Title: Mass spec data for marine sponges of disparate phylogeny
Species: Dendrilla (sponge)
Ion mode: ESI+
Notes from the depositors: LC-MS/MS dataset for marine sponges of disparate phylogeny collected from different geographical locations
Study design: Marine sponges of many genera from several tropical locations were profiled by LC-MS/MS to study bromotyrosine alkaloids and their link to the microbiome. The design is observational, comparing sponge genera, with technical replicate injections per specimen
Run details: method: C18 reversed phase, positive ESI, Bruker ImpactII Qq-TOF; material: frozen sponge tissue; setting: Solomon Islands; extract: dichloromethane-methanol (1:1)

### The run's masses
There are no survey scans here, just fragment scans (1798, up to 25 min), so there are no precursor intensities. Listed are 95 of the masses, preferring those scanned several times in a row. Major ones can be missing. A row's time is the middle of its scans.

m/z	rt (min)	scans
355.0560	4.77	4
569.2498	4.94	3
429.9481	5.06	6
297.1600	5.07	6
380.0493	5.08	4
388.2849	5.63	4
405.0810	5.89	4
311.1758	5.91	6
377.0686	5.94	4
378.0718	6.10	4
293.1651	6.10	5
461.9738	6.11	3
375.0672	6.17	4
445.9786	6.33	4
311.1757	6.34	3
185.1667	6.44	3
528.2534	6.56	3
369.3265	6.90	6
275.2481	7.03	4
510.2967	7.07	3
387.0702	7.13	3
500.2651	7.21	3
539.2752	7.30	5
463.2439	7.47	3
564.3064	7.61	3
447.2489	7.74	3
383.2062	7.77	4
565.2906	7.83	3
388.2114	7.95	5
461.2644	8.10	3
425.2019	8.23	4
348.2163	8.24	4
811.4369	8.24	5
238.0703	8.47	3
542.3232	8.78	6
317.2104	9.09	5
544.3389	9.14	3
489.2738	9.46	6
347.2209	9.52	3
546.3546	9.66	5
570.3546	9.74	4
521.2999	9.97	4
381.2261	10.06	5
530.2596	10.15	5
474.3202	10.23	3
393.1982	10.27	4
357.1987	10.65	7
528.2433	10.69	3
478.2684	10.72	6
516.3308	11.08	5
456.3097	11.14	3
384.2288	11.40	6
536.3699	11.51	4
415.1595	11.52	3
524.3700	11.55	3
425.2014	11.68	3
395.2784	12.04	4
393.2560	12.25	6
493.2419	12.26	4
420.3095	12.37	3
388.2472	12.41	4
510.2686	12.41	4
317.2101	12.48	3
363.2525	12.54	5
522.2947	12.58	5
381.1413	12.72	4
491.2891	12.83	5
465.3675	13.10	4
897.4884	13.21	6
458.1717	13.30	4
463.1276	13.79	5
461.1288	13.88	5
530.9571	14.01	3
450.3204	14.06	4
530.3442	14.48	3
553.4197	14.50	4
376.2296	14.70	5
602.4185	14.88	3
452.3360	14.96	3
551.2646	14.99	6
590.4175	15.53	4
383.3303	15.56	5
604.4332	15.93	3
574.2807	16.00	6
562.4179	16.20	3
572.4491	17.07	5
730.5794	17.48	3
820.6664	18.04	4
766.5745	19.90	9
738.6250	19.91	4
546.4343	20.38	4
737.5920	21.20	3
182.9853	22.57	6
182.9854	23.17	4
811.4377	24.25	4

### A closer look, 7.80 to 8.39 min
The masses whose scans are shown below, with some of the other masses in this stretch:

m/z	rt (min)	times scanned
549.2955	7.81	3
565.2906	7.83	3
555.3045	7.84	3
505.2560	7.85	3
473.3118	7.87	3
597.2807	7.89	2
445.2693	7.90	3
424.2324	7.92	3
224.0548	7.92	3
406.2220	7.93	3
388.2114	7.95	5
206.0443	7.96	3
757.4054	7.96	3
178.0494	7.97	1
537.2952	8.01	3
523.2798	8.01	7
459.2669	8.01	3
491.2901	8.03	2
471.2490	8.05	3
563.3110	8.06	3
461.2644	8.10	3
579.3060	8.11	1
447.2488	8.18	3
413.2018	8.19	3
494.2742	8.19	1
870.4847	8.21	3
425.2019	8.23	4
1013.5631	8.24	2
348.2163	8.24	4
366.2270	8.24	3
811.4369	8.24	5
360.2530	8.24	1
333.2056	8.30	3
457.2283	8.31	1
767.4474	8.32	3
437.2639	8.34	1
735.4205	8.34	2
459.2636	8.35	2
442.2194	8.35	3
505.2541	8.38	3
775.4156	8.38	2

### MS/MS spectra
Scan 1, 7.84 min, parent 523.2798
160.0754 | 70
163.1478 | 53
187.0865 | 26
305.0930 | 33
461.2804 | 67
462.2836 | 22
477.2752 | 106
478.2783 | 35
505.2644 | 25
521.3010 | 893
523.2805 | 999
Precursor loses CH2O2 to 477.2752. By mass alone: 163.1478 C12H19+.

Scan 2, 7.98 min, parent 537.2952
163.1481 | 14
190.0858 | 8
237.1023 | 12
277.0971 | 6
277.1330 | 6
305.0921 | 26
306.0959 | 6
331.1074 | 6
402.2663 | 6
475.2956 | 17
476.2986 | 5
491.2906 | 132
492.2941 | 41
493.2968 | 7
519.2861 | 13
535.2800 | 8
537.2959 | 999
Ion formula probably C31H41N2O6+.
Peak formulas, by exact mass: 163.1481: C12H19+; 190.0858: C11H12NO2+; 237.1023: C15H13N2O+; 277.0971: C17H13N2O2+; 277.1330: C18H17N2O+; 305.0921: C18H13N2O3+; 475.2956: C30H39N2O3+ (CH2O3 lost); 491.2906: C30H39N2O4+ (CH2O2 lost); 519.2861: C31H39N2O5+ (H2O lost); 537.2959: precursor

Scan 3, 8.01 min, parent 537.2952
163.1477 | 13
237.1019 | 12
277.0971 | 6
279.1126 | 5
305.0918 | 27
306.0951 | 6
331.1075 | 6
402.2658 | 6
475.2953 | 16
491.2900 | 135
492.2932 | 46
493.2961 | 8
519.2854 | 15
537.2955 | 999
Ion formula probably C31H41N2O6+.
Peak formulas, by exact mass: 163.1477: C12H19+; 237.1019: C15H13N2O+; 277.0971: C17H13N2O2+; 305.0918: C18H13N2O3+; 475.2953: C30H39N2O3+ (CH2O3 lost); 491.2900: C30H39N2O4+ (CH2O2 lost); 519.2854: C31H39N2O5+ (H2O lost); 537.2955: precursor

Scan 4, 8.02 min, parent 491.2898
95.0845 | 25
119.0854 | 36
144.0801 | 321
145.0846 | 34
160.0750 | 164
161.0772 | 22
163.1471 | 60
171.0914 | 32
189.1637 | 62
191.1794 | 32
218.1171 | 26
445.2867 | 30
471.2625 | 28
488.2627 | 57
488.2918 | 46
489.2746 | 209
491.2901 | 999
Ion formula probably C30H39N2O4+.
Peak formulas, by exact mass: 95.0845: C7H11+; 119.0854: C9H11+; 144.0801: C10H10N+; 160.0750: C10H10NO+; 163.1471: C12H19+; 171.0914: C11H11N2+; 189.1637: C14H21+; 191.1794: C14H23+; 218.1171: C13H16NO2+; 491.2901: precursor

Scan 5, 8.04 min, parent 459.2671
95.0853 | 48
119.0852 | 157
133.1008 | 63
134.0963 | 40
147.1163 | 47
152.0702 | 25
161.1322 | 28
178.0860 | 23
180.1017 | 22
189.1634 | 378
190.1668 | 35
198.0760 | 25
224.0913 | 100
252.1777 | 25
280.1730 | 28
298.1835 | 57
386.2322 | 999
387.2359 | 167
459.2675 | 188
By mass alone: 133.1008 C10H13+, 119.0852 C9H11+.

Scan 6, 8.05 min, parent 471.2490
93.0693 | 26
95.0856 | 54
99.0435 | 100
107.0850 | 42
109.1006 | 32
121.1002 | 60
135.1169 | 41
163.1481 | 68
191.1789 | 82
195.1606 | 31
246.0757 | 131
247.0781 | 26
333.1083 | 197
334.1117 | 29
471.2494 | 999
Ranked ion formulas (unconfirmed): C26H35N2O6+, score 0.30. By mass alone: 163.1481 C12H19+, 135.1169 C10H15+, 121.1002 C9H13+, 109.1006 C8H13+, 107.0850 C8H11+, 95.0856 C7H11+, 93.0693 C7H9+.

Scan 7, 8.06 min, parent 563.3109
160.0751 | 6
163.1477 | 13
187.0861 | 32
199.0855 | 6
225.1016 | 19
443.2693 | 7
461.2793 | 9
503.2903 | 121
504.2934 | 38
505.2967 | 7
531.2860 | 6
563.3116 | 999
Precursor loses C2H4O2 to 503.2903. By mass alone: 163.1477 C12H19+.

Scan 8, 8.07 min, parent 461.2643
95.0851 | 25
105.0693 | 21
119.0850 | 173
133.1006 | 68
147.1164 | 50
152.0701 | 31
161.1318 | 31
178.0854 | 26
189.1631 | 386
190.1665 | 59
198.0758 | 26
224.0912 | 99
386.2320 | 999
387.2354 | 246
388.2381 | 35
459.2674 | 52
Ion formula probably C28H38NaO4+. Another ion of the same compound would help confirm this. Some main peaks are unassigned, so the spectrum may be mixed.

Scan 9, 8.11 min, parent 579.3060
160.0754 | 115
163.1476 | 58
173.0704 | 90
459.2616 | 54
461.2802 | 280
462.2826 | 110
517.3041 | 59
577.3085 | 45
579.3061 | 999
Ranked ion formulas (unconfirmed): C33H43N2O7+, score 0.16. By mass alone: 163.1476 C12H19+.

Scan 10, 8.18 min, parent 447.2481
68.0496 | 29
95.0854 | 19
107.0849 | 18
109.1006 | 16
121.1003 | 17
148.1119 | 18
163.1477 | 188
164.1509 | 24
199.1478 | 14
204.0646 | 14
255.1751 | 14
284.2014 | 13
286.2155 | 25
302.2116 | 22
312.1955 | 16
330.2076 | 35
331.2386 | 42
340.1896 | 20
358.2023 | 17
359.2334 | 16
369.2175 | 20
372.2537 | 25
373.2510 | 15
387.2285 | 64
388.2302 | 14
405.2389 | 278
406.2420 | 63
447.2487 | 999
Ranked ion formulas (unconfirmed): C24H35N2O6+, score 0.83. Top candidate: [M+H]+ of C24H34N2O6. Assuming C24H35N2O6+: fragment formulas: 405.2389 C22H33N2O5+, 387.2285 C22H31N2O4+, 372.2537 C23H34NO3+, 369.2175 C22H29N2O3+, 359.2334 C21H31N2O3+, 340.1896 C21H26NO3+, 331.2386 C20H31N2O2+, 312.1955 C20H26NO2+, 302.2116 C19H28NO2+, 286.2155 C19H28NO+, 284.2014 C19H26NO+, 204.0646 C11H10NO3+, 199.1478 C15H19+, 163.1477 C12H19+, 148.1119 C10H14N+, 121.1003 C9H13+, 109.1006 C8H13+, 107.0849 C8H11+, 95.0854 C7H11+, 68.0496 C4H6N+.

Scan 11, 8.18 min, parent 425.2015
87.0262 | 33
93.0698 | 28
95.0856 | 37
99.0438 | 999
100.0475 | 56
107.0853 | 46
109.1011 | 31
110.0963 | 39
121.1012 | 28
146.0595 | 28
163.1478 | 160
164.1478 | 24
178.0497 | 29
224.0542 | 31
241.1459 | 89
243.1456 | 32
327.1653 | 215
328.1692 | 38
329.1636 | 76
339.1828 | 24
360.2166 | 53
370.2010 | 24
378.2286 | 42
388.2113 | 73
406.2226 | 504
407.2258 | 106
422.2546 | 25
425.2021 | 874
By mass alone: 163.1478 C12H19+, 99.0438 C5H7O2+.

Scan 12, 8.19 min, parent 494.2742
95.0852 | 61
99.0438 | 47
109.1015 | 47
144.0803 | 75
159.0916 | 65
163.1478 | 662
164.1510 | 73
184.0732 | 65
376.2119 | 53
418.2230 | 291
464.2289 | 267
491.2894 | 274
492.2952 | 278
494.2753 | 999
By mass alone: 163.1478 C12H19+, 159.0916 C10H11N2+, 144.0803 C10H10N+, 109.1015 C8H13+, 99.0438 C5H7O2+, 95.0852 C7H11+.

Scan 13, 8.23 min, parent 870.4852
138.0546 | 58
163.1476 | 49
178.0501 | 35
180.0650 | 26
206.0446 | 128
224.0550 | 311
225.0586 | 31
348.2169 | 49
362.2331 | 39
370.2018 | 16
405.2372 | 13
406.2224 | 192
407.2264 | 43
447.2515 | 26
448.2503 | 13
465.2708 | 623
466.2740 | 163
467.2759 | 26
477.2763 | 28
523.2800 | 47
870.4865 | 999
By mass alone: 163.1476 C12H19+, 138.0546 C7H8NO2+.

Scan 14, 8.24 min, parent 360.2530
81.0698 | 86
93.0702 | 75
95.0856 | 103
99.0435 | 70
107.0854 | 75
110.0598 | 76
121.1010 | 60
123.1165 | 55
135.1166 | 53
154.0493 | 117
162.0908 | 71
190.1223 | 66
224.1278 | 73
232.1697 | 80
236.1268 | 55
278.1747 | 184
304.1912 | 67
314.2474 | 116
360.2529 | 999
Likely formula C22H33NO3 ([M+H]+, ion C22H34NO3+).
Possible structures for C22H33NO3 [M+H]+ (probability): CC(C)=CCCC(C)=CCCC(C)=CCCC1=CC(=O)N(CC(=O)O)C1 (in silico): 0.12; CC(C)=CCCC(C)=CCCC(C)=CCCC1=CCN(CC(=O)O)C1=O (in silico): 0.09; CC1(C)CCCC2(C)C1CCC1(C)C3=C(CCC12)CN(CC(=O)O)C3=O: 0.04; something else: 0.75
Peak formulas, by exact mass: 81.0698: C6H9+; 93.0702: C7H9+; 95.0856: C7H11+; 99.0435: C5H7O2+; 107.0854: C8H11+; 110.0598: C6H8NO+; 121.1010: C9H13+; 123.1165: C9H15+; 135.1166: C10H15+; 154.0493: C7H8NO3+; 162.0908: C10H12NO+ (C12H22O2 lost); 190.1223: C12H16NO+ (C10H18O2 lost); 224.1278: C12H18NO3+ (C10H16 lost); 232.1697: C15H22NO+ (C7H12O2 lost); 236.1268: C13H18NO3+ (C9H16 lost); 278.1747: C16H24NO3+ (C6H10 lost); 304.1912: C18H26NO3+ (C4H8 lost); 314.2474: C21H32NO+ (CH2O2 lost); 360.2529: precursor

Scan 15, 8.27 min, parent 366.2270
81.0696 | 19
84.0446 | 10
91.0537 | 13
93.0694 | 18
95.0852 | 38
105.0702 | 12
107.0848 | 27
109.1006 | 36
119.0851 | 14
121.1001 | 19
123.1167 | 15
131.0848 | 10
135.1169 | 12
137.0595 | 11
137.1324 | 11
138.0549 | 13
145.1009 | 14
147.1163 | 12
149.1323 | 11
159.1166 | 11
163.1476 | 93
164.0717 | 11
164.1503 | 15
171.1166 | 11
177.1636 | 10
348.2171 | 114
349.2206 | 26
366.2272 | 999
Ion formula probably C20H32NO5+.
Peak formulas, by exact mass: 81.0696: C6H9+; 84.0446: C4H6NO+; 91.0537: C7H7+; 93.0694: C7H9+; 95.0852: C7H11+; 105.0702: C8H9+; 107.0848: C8H11+; 109.1006: C8H13+; 119.0851: C9H11+; 121.1001: C9H13+; 123.1167: C9H15+; 131.0848: C10H11+; 135.1169: C10H15+; 137.0595: C8H9O2+; 137.1324: C10H17+; 138.0549: C7H8NO2+; 145.1009: C11H13+; 147.1163: C11H15+; 149.1323: C11H17+; 159.1166: C12H15+; 163.1476: C12H19+; 171.1166: C13H15+ (C7H17NO5 lost); 177.1636: C13H21+ (C7H11NO5 lost); 348.2171: C20H30NO4+ (H2O lost); 366.2272: precursor

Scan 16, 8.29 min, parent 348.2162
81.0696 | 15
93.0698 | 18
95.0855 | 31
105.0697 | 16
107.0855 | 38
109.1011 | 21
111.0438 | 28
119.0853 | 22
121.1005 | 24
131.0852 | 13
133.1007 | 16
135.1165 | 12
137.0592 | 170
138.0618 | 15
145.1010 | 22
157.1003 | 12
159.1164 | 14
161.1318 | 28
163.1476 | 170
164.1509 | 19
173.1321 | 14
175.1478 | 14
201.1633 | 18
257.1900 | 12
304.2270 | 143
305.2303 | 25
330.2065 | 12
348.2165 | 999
The ion is C20H30NO4+.
Peak formulas, by exact mass: 81.0696: C6H9+; 93.0698: C7H9+; 95.0855: C7H11+; 105.0697: C8H9+; 107.0855: C8H11+; 109.1011: C8H13+; 111.0438: C6H7O2+; 119.0853: C9H11+; 121.1005: C9H13+; 131.0852: C10H11+; 133.1007: C10H13+; 135.1165: C10H15+; 137.0592: C8H9O2+; 145.1010: C11H13+; 157.1003: C12H13+ (C8H17NO4 lost); 159.1164: C12H15+ (C8H15NO4 lost); 161.1318: C12H17+ (C8H13NO4 lost); 163.1476: C12H19+ (C8H11NO4 lost); 173.1321: C13H17+ (C7H13NO4 lost); 175.1478: C13H19+ (C7H11NO4 lost); 201.1633: C15H21+ (C5H9NO4 lost); 257.1900: C18H25O+ (C2H5NO3 lost); 304.2270: C19H30NO2+ (CO2 lost); 330.2065: C20H28NO3+ (H2O lost); 348.2165: precursor

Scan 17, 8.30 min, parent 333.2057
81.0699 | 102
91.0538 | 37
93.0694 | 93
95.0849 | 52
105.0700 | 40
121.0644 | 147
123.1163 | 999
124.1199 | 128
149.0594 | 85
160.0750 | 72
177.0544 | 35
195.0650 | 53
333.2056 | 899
Likely formula C20H28O4 ([M+H]+, ion C20H29O4+).
Peak formulas, by exact mass: 81.0699: C6H9+; 93.0694: C7H9+; 95.0849: C7H11+; 105.0700: C8H9+; 121.0644: C8H9O+; 123.1163: C9H15+; 149.0594: C9H9O2+ (C11H20O2 lost); 195.0650: C10H11O4+ (C10H18 lost); 333.2056: precursor

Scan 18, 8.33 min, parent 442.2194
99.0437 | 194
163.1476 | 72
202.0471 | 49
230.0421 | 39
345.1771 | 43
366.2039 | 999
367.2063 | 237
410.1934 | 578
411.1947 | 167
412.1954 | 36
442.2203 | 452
Likely formula C23H33NO6 ([M+Na]+, ion C23H33NNaO6+).
Peak formulas, by exact mass: 99.0437: C5H7O2+; 163.1476: C12H19+; 202.0471: C9H9NNaO3+; 410.1934: C22H29NNaO5+ (CH4O lost); 442.2203: precursor

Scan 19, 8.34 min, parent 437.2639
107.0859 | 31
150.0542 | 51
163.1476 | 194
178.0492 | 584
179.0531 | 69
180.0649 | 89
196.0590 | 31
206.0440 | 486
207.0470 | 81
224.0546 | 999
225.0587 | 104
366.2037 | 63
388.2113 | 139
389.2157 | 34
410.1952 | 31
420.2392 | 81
Comes out with scan 18, and together they fit one molecule, C23H33NO6, as [M+Na]+ there and [M+NH4]+ here. The ion is then C23H37N2O6+.
Peak formulas, by exact mass: 150.0542: C8H8NO2+; 163.1476: C12H19+; 178.0492: C9H8NO3+; 180.0649: C9H10NO3+; 206.0440: C10H8NO4+; 224.0546: C10H10NO5+; 366.2037: C23H28NO3+; 388.2113: C22H30NO5+

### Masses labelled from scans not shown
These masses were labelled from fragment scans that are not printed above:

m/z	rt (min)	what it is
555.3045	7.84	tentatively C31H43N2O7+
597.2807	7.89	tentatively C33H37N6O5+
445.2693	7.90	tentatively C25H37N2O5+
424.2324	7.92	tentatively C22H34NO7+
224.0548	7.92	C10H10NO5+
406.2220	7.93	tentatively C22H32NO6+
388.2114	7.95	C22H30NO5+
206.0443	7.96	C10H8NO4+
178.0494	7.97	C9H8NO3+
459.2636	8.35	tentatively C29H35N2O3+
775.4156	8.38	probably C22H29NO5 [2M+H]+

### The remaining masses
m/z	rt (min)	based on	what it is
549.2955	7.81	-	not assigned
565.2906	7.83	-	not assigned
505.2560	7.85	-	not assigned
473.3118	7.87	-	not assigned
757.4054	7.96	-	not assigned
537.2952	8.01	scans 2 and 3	tentatively C31H41N2O6+
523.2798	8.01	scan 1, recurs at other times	not assigned (perhaps background, or a peak's tail)
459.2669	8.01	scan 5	not assigned
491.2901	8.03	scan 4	tentatively C30H39N2O4+
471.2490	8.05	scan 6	not assigned
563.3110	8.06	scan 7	not assigned
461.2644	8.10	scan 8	tentatively C28H38NaO4+ (the spectrum may be mixed)
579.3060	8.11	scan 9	not assigned
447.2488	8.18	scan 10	not assigned
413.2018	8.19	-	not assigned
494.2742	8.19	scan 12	not assigned
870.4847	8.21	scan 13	not assigned
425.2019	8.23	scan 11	not assigned
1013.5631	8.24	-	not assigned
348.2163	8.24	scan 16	C20H30NO4+
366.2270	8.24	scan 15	tentatively C20H32NO5+
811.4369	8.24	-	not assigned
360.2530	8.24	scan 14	probably C22H33NO3 [M+H]+
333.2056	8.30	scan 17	probably C20H28O4 [M+H]+
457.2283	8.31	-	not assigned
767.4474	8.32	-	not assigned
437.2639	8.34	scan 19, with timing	probably [M+NH4]+ of the molecule that gives 442.2194 (C23H33NO6)
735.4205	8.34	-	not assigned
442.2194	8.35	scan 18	probably C23H33NO6 [M+Na]+
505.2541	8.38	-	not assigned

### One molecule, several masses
- At 8.35 min, 2 masses probably come from one molecule, C23H33NO6: 442.2194 [M+Na]+ and 437.2639 [M+NH4]+.